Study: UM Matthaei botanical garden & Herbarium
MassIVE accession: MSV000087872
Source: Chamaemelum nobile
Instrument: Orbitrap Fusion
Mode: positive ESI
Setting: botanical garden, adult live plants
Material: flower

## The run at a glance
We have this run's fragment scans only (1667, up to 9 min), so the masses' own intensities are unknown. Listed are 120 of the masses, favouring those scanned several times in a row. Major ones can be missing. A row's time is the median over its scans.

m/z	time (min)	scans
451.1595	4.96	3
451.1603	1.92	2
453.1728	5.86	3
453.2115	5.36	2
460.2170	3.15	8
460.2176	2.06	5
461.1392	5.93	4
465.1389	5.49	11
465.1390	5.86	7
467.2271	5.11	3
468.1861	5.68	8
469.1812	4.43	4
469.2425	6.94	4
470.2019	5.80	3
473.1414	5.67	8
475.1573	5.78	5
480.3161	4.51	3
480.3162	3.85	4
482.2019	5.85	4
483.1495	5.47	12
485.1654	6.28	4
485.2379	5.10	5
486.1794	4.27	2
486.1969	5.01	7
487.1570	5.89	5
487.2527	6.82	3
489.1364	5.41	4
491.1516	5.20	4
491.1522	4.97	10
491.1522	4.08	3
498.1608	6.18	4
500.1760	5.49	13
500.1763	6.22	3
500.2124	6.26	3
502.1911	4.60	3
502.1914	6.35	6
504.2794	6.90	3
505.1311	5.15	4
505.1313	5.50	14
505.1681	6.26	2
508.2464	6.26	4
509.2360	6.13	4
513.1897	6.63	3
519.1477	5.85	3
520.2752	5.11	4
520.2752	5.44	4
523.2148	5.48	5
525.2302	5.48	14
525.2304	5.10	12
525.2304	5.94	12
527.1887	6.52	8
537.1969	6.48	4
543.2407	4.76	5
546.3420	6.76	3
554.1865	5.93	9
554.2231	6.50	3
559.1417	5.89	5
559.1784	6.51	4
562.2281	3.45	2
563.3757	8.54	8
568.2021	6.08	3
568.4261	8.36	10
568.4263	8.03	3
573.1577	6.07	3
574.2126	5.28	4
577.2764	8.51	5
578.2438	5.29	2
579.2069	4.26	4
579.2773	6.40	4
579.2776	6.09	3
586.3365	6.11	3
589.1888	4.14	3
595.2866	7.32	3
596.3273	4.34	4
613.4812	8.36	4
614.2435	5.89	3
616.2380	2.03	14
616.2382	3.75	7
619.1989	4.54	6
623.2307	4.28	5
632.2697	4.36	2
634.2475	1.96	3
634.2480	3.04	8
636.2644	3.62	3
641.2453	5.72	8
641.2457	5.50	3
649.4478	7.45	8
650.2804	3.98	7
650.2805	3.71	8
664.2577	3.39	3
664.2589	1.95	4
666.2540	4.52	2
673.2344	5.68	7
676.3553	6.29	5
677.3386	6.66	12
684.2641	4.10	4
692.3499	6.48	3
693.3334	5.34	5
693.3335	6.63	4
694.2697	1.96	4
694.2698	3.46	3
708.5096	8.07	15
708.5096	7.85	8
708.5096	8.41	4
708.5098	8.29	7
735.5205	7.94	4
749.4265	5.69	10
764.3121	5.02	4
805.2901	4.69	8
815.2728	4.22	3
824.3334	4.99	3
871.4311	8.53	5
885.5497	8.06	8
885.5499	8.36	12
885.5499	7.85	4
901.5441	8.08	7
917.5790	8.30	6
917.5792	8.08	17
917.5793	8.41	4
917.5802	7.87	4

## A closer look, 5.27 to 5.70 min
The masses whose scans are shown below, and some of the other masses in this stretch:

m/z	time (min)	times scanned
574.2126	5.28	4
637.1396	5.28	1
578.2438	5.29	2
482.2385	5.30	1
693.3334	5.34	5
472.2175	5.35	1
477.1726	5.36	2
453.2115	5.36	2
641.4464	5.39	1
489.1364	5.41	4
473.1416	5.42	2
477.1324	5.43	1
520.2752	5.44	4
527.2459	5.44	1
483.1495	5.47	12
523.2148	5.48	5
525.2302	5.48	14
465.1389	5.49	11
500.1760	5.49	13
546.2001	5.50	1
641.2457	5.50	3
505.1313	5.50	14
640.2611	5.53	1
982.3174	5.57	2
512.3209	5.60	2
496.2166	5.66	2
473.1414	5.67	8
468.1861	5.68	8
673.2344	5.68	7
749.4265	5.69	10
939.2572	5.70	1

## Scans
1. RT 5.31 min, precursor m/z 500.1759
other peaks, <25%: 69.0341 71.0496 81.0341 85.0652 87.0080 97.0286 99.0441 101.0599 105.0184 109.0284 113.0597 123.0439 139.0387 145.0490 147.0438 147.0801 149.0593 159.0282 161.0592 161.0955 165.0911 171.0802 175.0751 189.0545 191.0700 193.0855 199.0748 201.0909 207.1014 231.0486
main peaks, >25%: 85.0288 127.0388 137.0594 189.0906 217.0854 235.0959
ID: Ion C22H30NO12+, likely [M+NH4]+ of C22H26O12; structure open. (p = 0.99).
Peaks:
235.0959: C13H15O4+
217.0854: C13H13O3+
207.1014: C12H15O3+
201.0909: C13H13O2+
199.0748: C13H11O2+
193.0855: C11H13O3+
191.0700: C11H11O3+
189.0906: C12H13O2+
189.0545: C11H9O3+
175.0751: C11H11O2+
171.0802: C12H11O+
165.0911: C10H13O2+
161.0955: C11H13O+
161.0592: C10H9O2+
159.0282: C6H7O5+
149.0593: C9H9O2+
147.0801: C10H11O+
147.0438: C9H7O2+
145.0490: C6H9O4+
139.0387: C7H7O3+
137.0594: C8H9O2+
127.0388: C6H7O3+
123.0439: C7H7O2+
113.0597: C6H9O2+
109.0284: C6H5O2+
105.0184: C3H5O4+
101.0599: C5H9O2+
99.0441: C5H7O2+
97.0286: C5H5O2+
87.0080: C3H3O3+
85.0652: C5H9O+
85.0288: C4H5O2+
81.0341: C5H5O+
71.0496: C4H7O+
69.0341: C4H5O+

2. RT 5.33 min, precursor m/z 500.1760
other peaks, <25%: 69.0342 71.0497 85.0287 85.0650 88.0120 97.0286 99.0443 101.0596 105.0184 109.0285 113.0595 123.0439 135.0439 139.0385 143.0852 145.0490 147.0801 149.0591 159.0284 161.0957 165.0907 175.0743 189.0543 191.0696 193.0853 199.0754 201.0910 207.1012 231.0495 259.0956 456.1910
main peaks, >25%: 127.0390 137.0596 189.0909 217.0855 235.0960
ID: Ion C22H30NO12+, likely [M+NH4]+ of C22H26O12; structure open. (p = 0.98).
Peaks:
259.0956: C15H15O4+
235.0960: C13H15O4+
231.0495: C9H11O7+
217.0855: C13H13O3+
207.1012: C12H15O3+
201.0910: C13H13O2+
199.0754: C13H11O2+
193.0853: C11H13O3+
191.0696: C11H11O3+
189.0909: C12H13O2+
189.0543: C11H9O3+
165.0907: C10H13O2+
161.0957: C11H13O+
159.0284: C6H7O5+
149.0591: C9H9O2+
147.0801: C10H11O+
145.0490: C6H9O4+
143.0852: C11H11+
139.0385: C7H7O3+
137.0596: C8H9O2+
135.0439: C8H7O2+
127.0390: C6H7O3+
123.0439: C7H7O2+
113.0595: C6H9O2+
109.0285: C6H5O2+
105.0184: C3H5O4+
101.0596: C5H9O2+
99.0443: C5H7O2+
97.0286: C5H5O2+
85.0650: C5H9O+
85.0287: C4H5O2+
71.0497: C4H7O+
69.0342: C4H5O+

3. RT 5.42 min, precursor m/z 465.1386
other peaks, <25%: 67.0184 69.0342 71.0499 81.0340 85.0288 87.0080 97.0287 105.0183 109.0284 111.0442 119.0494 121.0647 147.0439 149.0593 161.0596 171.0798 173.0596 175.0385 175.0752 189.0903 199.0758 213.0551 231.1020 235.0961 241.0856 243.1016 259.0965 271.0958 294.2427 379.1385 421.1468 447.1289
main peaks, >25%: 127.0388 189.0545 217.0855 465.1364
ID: Ion formula C22H25O11+; adduct and structure open. (p = 0.99).
Peaks:
465.1364: C22H25O11+ precursor
447.1289: C22H23O10+ (H2O lost)
379.1385: C19H23O8+ (C3H2O3 lost)
271.0958: C16H15O4+ (C6H10O7 lost)
259.0965: C15H15O4+
243.1016: C15H15O3+
241.0856: C15H13O3+
235.0961: C13H15O4+
231.1020: C14H15O3+
217.0855: C13H13O3+
213.0551: C13H9O3+
199.0758: C13H11O2+
189.0903: C12H13O2+
189.0545: C11H9O3+
175.0752: C11H11O2+
175.0385: C10H7O3+
173.0596: C11H9O2+
171.0798: C12H11O+
161.0596: C10H9O2+
149.0593: C9H9O2+
147.0439: C9H7O2+
127.0388: C6H7O3+
121.0647: C8H9O+
119.0494: C8H7O+
111.0442: C6H7O2+
109.0284: C6H5O2+
105.0183: C3H5O4+
97.0287: C5H5O2+
87.0080: C3H3O3+
85.0288: C4H5O2+
81.0340: C5H5O+
71.0499: C4H7O+
69.0342: C4H5O+
67.0184: C4H3O+

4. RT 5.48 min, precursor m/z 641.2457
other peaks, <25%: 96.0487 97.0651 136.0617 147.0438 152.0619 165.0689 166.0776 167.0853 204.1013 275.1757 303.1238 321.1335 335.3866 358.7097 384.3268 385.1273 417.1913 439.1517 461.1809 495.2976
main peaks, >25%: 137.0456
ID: Best ion formula, uncertain: C30H41O15+. This ion alone may not settle the call.

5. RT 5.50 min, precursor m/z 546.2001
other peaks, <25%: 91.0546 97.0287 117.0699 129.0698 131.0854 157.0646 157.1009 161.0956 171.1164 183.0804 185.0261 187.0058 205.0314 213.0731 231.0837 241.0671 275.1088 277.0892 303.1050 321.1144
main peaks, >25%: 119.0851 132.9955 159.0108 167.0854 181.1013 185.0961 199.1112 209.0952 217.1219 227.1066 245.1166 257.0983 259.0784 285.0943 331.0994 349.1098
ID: Ion C24H36NO11S+, likely [M+NH4]+ of C24H32O11S; structure open. (p = 0.98).
Peaks:
349.1098: C18H21O5S+ (C6H15NO6 lost)
321.1144: C17H21O4S+
303.1050: C17H19O3S+
285.0943: C17H17O2S+
277.0892: C15H17O3S+
259.0784: C15H15O2S+
245.1166: C15H17O3+
231.0837: C14H15OS+
227.1066: C15H15O2+
217.1219: C14H17O2+
213.0731: C14H13S+
209.0952: C15H13O+
205.0314: C11H9O2S+
199.1112: C14H15O+
187.0058: C7H7O4S+
185.0961: C13H13O+
183.0804: C13H11O+
181.1013: C14H13+
171.1164: C13H15+
167.0854: C13H11+
161.0956: C11H13O+
159.0108: C6H7O3S+
157.1009: C12H13+
157.0646: C11H9O+
132.9955: C4H5O3S+
131.0854: C10H11+
129.0698: C10H9+
119.0851: C9H11+
117.0699: C9H9+
97.0287: C5H5O2+
91.0546: C7H7+

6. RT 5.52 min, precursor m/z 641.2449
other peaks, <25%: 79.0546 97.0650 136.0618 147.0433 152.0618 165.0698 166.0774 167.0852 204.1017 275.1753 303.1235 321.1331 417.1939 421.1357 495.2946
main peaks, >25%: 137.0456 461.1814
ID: Best ion formula, uncertain: C30H41O15+. This ion alone may not settle the call.

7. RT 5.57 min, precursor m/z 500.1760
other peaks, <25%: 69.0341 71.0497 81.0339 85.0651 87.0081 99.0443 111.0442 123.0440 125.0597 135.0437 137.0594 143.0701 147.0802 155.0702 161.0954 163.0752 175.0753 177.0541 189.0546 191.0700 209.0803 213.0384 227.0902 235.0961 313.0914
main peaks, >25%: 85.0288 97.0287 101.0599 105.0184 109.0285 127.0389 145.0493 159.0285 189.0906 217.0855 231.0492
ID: Ion C22H30NO12+, likely [M+NH4]+ of C22H26O12; structure open. (p = 0.98).
Peaks:
313.0914: C14H17O8+ (C8H13NO4 lost)
235.0961: C13H15O4+
231.0492: C9H11O7+
217.0855: C13H13O3+
209.0803: C11H13O4+
191.0700: C11H11O3+
189.0906: C12H13O2+
189.0546: C11H9O3+
177.0541: C10H9O3+
175.0753: C11H11O2+
163.0752: C10H11O2+
161.0954: C11H13O+
159.0285: C6H7O5+
155.0702: C8H11O3+
147.0802: C10H11O+
145.0493: C6H9O4+
143.0701: C7H11O3+
137.0594: C8H9O2+
135.0437: C8H7O2+
127.0389: C6H7O3+
125.0597: C7H9O2+
123.0440: C7H7O2+
111.0442: C6H7O2+
109.0285: C6H5O2+
105.0184: C3H5O4+
101.0599: C5H9O2+
99.0443: C5H7O2+
97.0287: C5H5O2+
87.0081: C3H3O3+
85.0651: C5H9O+
85.0288: C4H5O2+
81.0339: C5H5O+
71.0497: C4H7O+
69.0341: C4H5O+

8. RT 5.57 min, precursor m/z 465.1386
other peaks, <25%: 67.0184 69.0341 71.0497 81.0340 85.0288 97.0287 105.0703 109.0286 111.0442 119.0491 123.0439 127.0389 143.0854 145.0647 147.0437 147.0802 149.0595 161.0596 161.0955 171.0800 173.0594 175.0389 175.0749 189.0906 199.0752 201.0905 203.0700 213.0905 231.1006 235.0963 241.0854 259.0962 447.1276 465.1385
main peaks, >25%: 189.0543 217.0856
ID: Ion formula C22H25O11+; adduct and structure open. (p = 0.99).
Peaks:
465.1385: C22H25O11+ precursor
447.1276: C22H23O10+ (H2O lost)
259.0962: C15H15O4+
241.0854: C15H13O3+
235.0963: C13H15O4+
231.1006: C14H15O3+
217.0856: C13H13O3+
213.0905: C14H13O2+
203.0700: C12H11O3+
201.0905: C13H13O2+
199.0752: C13H11O2+
189.0906: C12H13O2+
189.0543: C11H9O3+
175.0749: C11H11O2+
175.0389: C10H7O3+
173.0594: C11H9O2+
171.0800: C12H11O+
161.0955: C11H13O+
161.0596: C10H9O2+
149.0595: C9H9O2+
147.0802: C10H11O+
147.0437: C9H7O2+
145.0647: C10H9O+
143.0854: C11H11+
127.0389: C6H7O3+
123.0439: C7H7O2+
119.0491: C8H7O+
111.0442: C6H7O2+
109.0286: C6H5O2+
105.0703: C8H9+
97.0287: C5H5O2+
85.0288: C4H5O2+
81.0340: C5H5O+
71.0497: C4H7O+
69.0341: C4H5O+
67.0184: C4H3O+

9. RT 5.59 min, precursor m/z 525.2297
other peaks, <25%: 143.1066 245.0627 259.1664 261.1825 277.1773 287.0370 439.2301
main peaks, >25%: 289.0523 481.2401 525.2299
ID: Ion C24H38NaO11+, likely [M+Na]+ of C24H38O11; structure open. (p = 0.93).
Peaks:
525.2299: C24H38NaO11+ precursor
481.2401: C23H38NaO9+ (CO2 lost)
439.2301: C21H36NaO8+ (C3H2O3 lost)
289.0523: C9H14NaO9+
287.0370: C9H12NaO9+
261.1825: C15H26NaO2+
259.1664: C15H24NaO2+
245.0627: C8H14NaO7+

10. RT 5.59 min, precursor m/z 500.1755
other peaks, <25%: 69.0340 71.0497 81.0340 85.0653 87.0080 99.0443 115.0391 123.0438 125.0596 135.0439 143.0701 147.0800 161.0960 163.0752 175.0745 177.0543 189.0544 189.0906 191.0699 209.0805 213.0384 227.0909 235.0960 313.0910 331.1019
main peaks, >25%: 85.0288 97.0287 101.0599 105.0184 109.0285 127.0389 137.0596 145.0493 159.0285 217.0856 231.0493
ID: Ion C22H30NO12+, likely [M+NH4]+ of C22H26O12; structure open. (p = 0.97).
Peaks:
331.1019: C14H19O9+ (C8H11NO3 lost)
313.0910: C14H17O8+ (C8H13NO4 lost)
235.0960: C13H15O4+
231.0493: C9H11O7+
227.0909: C11H15O5+
217.0856: C13H13O3+
209.0805: C11H13O4+
191.0699: C11H11O3+
189.0906: C12H13O2+
189.0544: C11H9O3+
177.0543: C10H9O3+
163.0752: C10H11O2+
161.0960: C11H13O+
159.0285: C6H7O5+
147.0800: C10H11O+
145.0493: C6H9O4+
143.0701: C7H11O3+
137.0596: C8H9O2+
135.0439: C8H7O2+
127.0389: C6H7O3+
125.0596: C7H9O2+
123.0438: C7H7O2+
115.0391: C5H7O3+
109.0285: C6H5O2+
105.0184: C3H5O4+
101.0599: C5H9O2+
99.0443: C5H7O2+
97.0287: C5H5O2+
87.0080: C3H3O3+
85.0653: C5H9O+
85.0288: C4H5O2+
81.0340: C5H5O+
71.0497: C4H7O+
69.0340: C4H5O+

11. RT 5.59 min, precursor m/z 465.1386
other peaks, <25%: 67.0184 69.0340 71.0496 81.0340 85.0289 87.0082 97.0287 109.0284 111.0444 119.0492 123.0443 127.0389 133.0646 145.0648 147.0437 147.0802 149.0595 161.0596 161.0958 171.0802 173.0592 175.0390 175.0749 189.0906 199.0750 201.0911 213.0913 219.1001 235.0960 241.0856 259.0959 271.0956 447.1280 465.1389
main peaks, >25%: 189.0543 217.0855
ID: Ion formula C22H25O11+; adduct and structure open. (p = 0.99).
Peaks:
465.1389: C22H25O11+ precursor
447.1280: C22H23O10+ (H2O lost)
271.0956: C16H15O4+ (C6H10O7 lost)
259.0959: C15H15O4+
241.0856: C15H13O3+
235.0960: C13H15O4+
217.0855: C13H13O3+
213.0913: C14H13O2+
201.0911: C13H13O2+
199.0750: C13H11O2+
189.0906: C12H13O2+
189.0543: C11H9O3+
175.0749: C11H11O2+
175.0390: C10H7O3+
173.0592: C11H9O2+
171.0802: C12H11O+
161.0958: C11H13O+
161.0596: C10H9O2+
149.0595: C9H9O2+
147.0802: C10H11O+
147.0437: C9H7O2+
145.0648: C10H9O+
133.0646: C9H9O+
127.0389: C6H7O3+
123.0443: C7H7O2+
119.0492: C8H7O+
111.0444: C6H7O2+
109.0284: C6H5O2+
97.0287: C5H5O2+
87.0082: C3H3O3+
85.0289: C4H5O2+
81.0340: C5H5O+
71.0496: C4H7O+
69.0340: C4H5O+
67.0184: C4H3O+

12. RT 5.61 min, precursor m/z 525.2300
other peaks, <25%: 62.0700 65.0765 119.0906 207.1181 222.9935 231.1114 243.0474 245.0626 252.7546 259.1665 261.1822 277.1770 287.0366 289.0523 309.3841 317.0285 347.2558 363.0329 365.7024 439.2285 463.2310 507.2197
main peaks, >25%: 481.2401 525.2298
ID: Ion C24H38NaO11+, likely [M+Na]+ of C24H38O11; structure open. (p = 0.91).
Peaks:
525.2298: C24H38NaO11+ precursor
507.2197: C24H36NaO10+ (H2O lost)
481.2401: C23H38NaO9+ (CO2 lost)
439.2285: C21H36NaO8+ (C3H2O3 lost)
289.0523: C9H14NaO9+
287.0366: C9H12NaO9+
277.1770: C15H26NaO3+
261.1822: C15H26NaO2+
259.1665: C15H24NaO2+
245.0626: C8H14NaO7+

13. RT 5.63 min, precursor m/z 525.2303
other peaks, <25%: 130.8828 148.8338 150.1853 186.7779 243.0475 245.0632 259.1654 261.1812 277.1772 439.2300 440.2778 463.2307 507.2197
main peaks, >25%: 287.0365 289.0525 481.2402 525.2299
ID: Ion C24H38NaO11+, likely [M+Na]+ of C24H38O11; structure open. (p = 0.92).
Peaks:
525.2299: C24H38NaO11+ precursor
507.2197: C24H36NaO10+ (H2O lost)
481.2402: C23H38NaO9+ (CO2 lost)
463.2307: C23H36NaO8+ (CH2O3 lost)
439.2300: C21H36NaO8+ (C3H2O3 lost)
289.0525: C9H14NaO9+
287.0365: C9H12NaO9+
277.1772: C15H26NaO3+
245.0632: C8H14NaO7+
243.0475: C8H12NaO7+

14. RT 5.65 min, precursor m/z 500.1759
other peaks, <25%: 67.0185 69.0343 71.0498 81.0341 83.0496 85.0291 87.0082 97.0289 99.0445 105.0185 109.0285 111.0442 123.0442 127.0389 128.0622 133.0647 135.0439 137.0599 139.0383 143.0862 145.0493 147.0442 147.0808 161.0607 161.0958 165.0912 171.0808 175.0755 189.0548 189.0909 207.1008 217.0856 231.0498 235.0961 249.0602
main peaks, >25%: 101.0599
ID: Ion C22H30NO12+, likely [M+NH4]+ of C22H26O12; structure open. (p = 0.96).
Peaks:
249.0602: C9H13O8+
231.0498: C9H11O7+
217.0856: C13H13O3+
189.0909: C12H13O2+
145.0493: C6H9O4+
135.0439: C8H7O2+
127.0389: C6H7O3+
105.0185: C3H5O4+
101.0599: C5H9O2+
97.0289: C5H5O2+

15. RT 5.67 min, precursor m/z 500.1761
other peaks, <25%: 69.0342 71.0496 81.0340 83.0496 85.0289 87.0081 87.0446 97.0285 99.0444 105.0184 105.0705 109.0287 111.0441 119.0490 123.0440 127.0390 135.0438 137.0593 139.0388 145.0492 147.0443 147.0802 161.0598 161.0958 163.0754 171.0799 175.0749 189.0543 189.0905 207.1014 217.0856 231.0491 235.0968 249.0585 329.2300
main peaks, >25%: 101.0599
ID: Ion C22H30NO12+, likely [M+NH4]+ of C22H26O12; structure open. (p = 0.96).
Peaks:
231.0491: C9H11O7+
217.0856: C13H13O3+
189.0905: C12H13O2+
147.0802: C10H11O+
145.0492: C6H9O4+
135.0438: C8H7O2+
127.0390: C6H7O3+
101.0599: C5H9O2+
97.0285: C5H5O2+
85.0289: C4H5O2+

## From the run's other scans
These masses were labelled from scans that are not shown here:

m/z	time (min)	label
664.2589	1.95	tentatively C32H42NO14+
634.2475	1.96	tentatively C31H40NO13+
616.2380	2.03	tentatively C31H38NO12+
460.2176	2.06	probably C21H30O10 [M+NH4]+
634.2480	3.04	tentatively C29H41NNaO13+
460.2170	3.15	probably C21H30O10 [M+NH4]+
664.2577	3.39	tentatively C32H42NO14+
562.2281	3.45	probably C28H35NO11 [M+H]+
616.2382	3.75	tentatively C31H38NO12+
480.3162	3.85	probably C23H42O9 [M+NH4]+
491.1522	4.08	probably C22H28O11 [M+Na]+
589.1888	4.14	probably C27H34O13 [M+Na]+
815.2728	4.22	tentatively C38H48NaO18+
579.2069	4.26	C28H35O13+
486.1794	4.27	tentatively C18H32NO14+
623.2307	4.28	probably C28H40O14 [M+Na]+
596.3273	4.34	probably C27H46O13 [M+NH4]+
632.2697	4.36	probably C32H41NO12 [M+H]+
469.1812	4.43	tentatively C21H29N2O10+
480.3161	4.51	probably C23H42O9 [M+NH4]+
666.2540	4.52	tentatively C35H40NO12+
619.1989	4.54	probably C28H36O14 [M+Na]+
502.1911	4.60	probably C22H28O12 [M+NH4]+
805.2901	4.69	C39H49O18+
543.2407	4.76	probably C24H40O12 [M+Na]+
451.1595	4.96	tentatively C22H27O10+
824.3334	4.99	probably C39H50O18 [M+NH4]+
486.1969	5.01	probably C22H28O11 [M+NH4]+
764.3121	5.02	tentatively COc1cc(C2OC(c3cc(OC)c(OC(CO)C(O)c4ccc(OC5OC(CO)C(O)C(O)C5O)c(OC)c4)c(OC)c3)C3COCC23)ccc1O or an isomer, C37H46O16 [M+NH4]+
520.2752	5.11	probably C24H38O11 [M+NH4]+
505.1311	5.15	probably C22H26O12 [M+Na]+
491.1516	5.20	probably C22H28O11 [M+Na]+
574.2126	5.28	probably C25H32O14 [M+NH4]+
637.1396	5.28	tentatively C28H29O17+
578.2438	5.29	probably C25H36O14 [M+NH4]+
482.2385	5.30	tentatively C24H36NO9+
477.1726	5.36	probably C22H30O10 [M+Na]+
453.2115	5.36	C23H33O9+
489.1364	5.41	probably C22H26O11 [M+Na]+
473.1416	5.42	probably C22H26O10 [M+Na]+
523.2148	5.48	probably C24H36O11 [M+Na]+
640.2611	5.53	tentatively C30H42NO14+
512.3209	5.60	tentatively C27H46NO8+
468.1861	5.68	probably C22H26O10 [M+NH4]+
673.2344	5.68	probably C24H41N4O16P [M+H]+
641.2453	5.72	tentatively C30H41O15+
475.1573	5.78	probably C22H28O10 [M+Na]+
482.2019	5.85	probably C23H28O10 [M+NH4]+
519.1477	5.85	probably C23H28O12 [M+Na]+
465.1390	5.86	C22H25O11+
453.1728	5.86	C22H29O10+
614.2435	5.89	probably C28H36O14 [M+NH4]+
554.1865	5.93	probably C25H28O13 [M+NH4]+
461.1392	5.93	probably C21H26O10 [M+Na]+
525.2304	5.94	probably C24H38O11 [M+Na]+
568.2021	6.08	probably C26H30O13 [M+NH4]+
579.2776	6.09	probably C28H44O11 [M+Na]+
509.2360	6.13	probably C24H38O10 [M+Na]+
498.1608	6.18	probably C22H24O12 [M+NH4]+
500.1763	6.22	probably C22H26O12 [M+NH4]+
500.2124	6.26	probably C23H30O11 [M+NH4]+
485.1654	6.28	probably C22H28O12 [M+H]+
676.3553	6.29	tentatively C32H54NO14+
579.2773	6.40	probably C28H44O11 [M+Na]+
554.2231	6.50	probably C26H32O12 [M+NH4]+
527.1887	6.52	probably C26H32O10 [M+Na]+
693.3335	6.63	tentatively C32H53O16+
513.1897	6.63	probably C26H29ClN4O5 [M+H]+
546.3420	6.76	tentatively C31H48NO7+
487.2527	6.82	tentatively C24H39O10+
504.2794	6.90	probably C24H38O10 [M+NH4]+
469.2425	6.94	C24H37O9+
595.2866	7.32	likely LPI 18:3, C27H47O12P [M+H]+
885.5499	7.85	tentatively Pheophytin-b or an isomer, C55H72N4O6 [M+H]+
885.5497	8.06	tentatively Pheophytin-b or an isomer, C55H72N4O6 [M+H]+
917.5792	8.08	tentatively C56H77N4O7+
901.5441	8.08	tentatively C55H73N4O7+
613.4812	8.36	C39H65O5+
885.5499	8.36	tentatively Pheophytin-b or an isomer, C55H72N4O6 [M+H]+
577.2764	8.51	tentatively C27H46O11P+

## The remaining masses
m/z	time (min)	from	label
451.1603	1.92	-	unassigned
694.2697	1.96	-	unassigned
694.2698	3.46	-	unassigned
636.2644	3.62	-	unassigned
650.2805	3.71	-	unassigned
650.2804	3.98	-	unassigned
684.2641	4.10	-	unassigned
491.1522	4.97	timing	probably [M+Na]+ of the molecule that gives 486.1969 (C22H28O11)
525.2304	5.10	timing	probably [M+Na]+ of the molecule that gives 520.2752 (C24H38O11)
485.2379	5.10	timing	probably [M+H-H2O]+ of the molecule that gives 520.2752 (C24H38O11)
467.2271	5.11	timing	probably [M+H-2H2O]+ of the molecule that gives 520.2752 (C24H38O11)
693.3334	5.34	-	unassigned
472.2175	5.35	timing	probably [M+NH4]+ of the molecule that gives 477.1726 (C22H30O10)
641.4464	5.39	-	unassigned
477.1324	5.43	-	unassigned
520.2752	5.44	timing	probably [M+NH4]+ of the molecule that gives 525.2302 (C24H38O11)
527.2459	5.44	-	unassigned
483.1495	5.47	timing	probably [M+H]+ of the molecule that gives 500.1760 (C22H26O12)
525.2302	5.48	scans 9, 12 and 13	probably C24H38O11 [M+Na]+
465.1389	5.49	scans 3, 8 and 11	C22H25O11+
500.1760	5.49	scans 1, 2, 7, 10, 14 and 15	probably C22H26O12 [M+NH4]+
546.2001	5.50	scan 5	probably C24H32O11S [M+NH4]+
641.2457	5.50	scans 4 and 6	tentatively C30H41O15+
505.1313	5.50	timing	probably [M+Na]+ of the molecule that gives 500.1760 (C22H26O12)
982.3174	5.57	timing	probably [2M+NH4]+ of the molecule that gives 500.1760 (C22H26O12)
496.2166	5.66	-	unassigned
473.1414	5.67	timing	probably [M+Na]+ of the molecule that gives 468.1861 (C22H26O10)
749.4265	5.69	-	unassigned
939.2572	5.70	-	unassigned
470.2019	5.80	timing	probably [M+NH4]+ of the molecule that gives 475.1573 (C22H28O10)
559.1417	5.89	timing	probably [M+Na]+ of the molecule that gives 554.1865 (C25H28O13)
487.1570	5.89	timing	probably [M+Na]+ of the molecule that gives 482.2019 (C23H28O10)
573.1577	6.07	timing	probably [M+Na]+ of the molecule that gives 568.2021 (C26H30O13)
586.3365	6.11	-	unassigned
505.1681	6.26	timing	probably [M+Na]+ of the molecule that gives 500.2124 (C23H30O11)
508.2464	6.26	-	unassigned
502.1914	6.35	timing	probably [M+NH4]+ of the molecule that gives 485.1654 (C22H28O12)
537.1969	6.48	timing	probably [M+H]+ of the molecule that gives 554.2231 (C26H32O12)
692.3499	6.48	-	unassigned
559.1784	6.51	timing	probably [M+Na]+ of the molecule that gives 554.2231 (C26H32O12)
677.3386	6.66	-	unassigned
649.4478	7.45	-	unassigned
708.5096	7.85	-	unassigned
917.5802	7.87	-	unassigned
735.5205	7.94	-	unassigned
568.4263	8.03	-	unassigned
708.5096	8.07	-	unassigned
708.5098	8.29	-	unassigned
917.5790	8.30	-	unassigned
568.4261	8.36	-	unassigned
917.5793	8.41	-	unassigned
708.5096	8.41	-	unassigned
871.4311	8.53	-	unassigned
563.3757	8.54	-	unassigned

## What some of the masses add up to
- At 5.01 min, 2 masses probably come from one molecule, C22H28O11: 486.1969 [M+NH4]+ and 491.1522 [M+Na]+.
- At 5.11 min, 4 masses probably come from one molecule, C24H38O11: 520.2752 [M+NH4]+, 525.2304 [M+Na]+, 485.2379 [M+H-H2O]+ and 467.2271 [M+H-2H2O]+.
- At 5.36 min, 2 masses probably come from one molecule, C22H30O10: 477.1726 [M+Na]+ and 472.2175 [M+NH4]+.
- At 5.48 min, 2 masses probably come from one molecule, C24H38O11: 525.2302 [M+Na]+ and 520.2752 [M+NH4]+.
- At 5.49 min, 4 masses probably come from one molecule, C22H26O12: 500.1760 [M+NH4]+, 483.1495 [M+H]+, 505.1313 [M+Na]+ and 982.3174 [2M+NH4]+.
- At 5.68 min, 2 masses probably come from one molecule, C22H26O10: 468.1861 [M+NH4]+ and 473.1414 [M+Na]+.
- At 5.78 min, 2 masses probably come from one molecule, C22H28O10: 475.1573 [M+Na]+ and 470.2019 [M+NH4]+.
- At 5.85 min, 2 masses probably come from one molecule, C23H28O10: 482.2019 [M+NH4]+ and 487.1570 [M+Na]+.
- At 5.93 min, 2 masses probably come from one molecule, C25H28O13: 554.1865 [M+NH4]+ and 559.1417 [M+Na]+.
- At 6.08 min, 2 masses probably come from one molecule, C26H30O13: 568.2021 [M+NH4]+ and 573.1577 [M+Na]+.
- At 6.26 min, 2 masses probably come from one molecule, C23H30O11: 500.2124 [M+NH4]+ and 505.1681 [M+Na]+.
- At 6.28 min, 2 masses probably come from one molecule, C22H28O12: 485.1654 [M+H]+ and 502.1914 [M+NH4]+.
- At 6.50 min, 3 masses probably come from one molecule, C26H32O12: 554.2231 [M+NH4]+, 537.1969 [M+H]+ and 559.1784 [M+Na]+.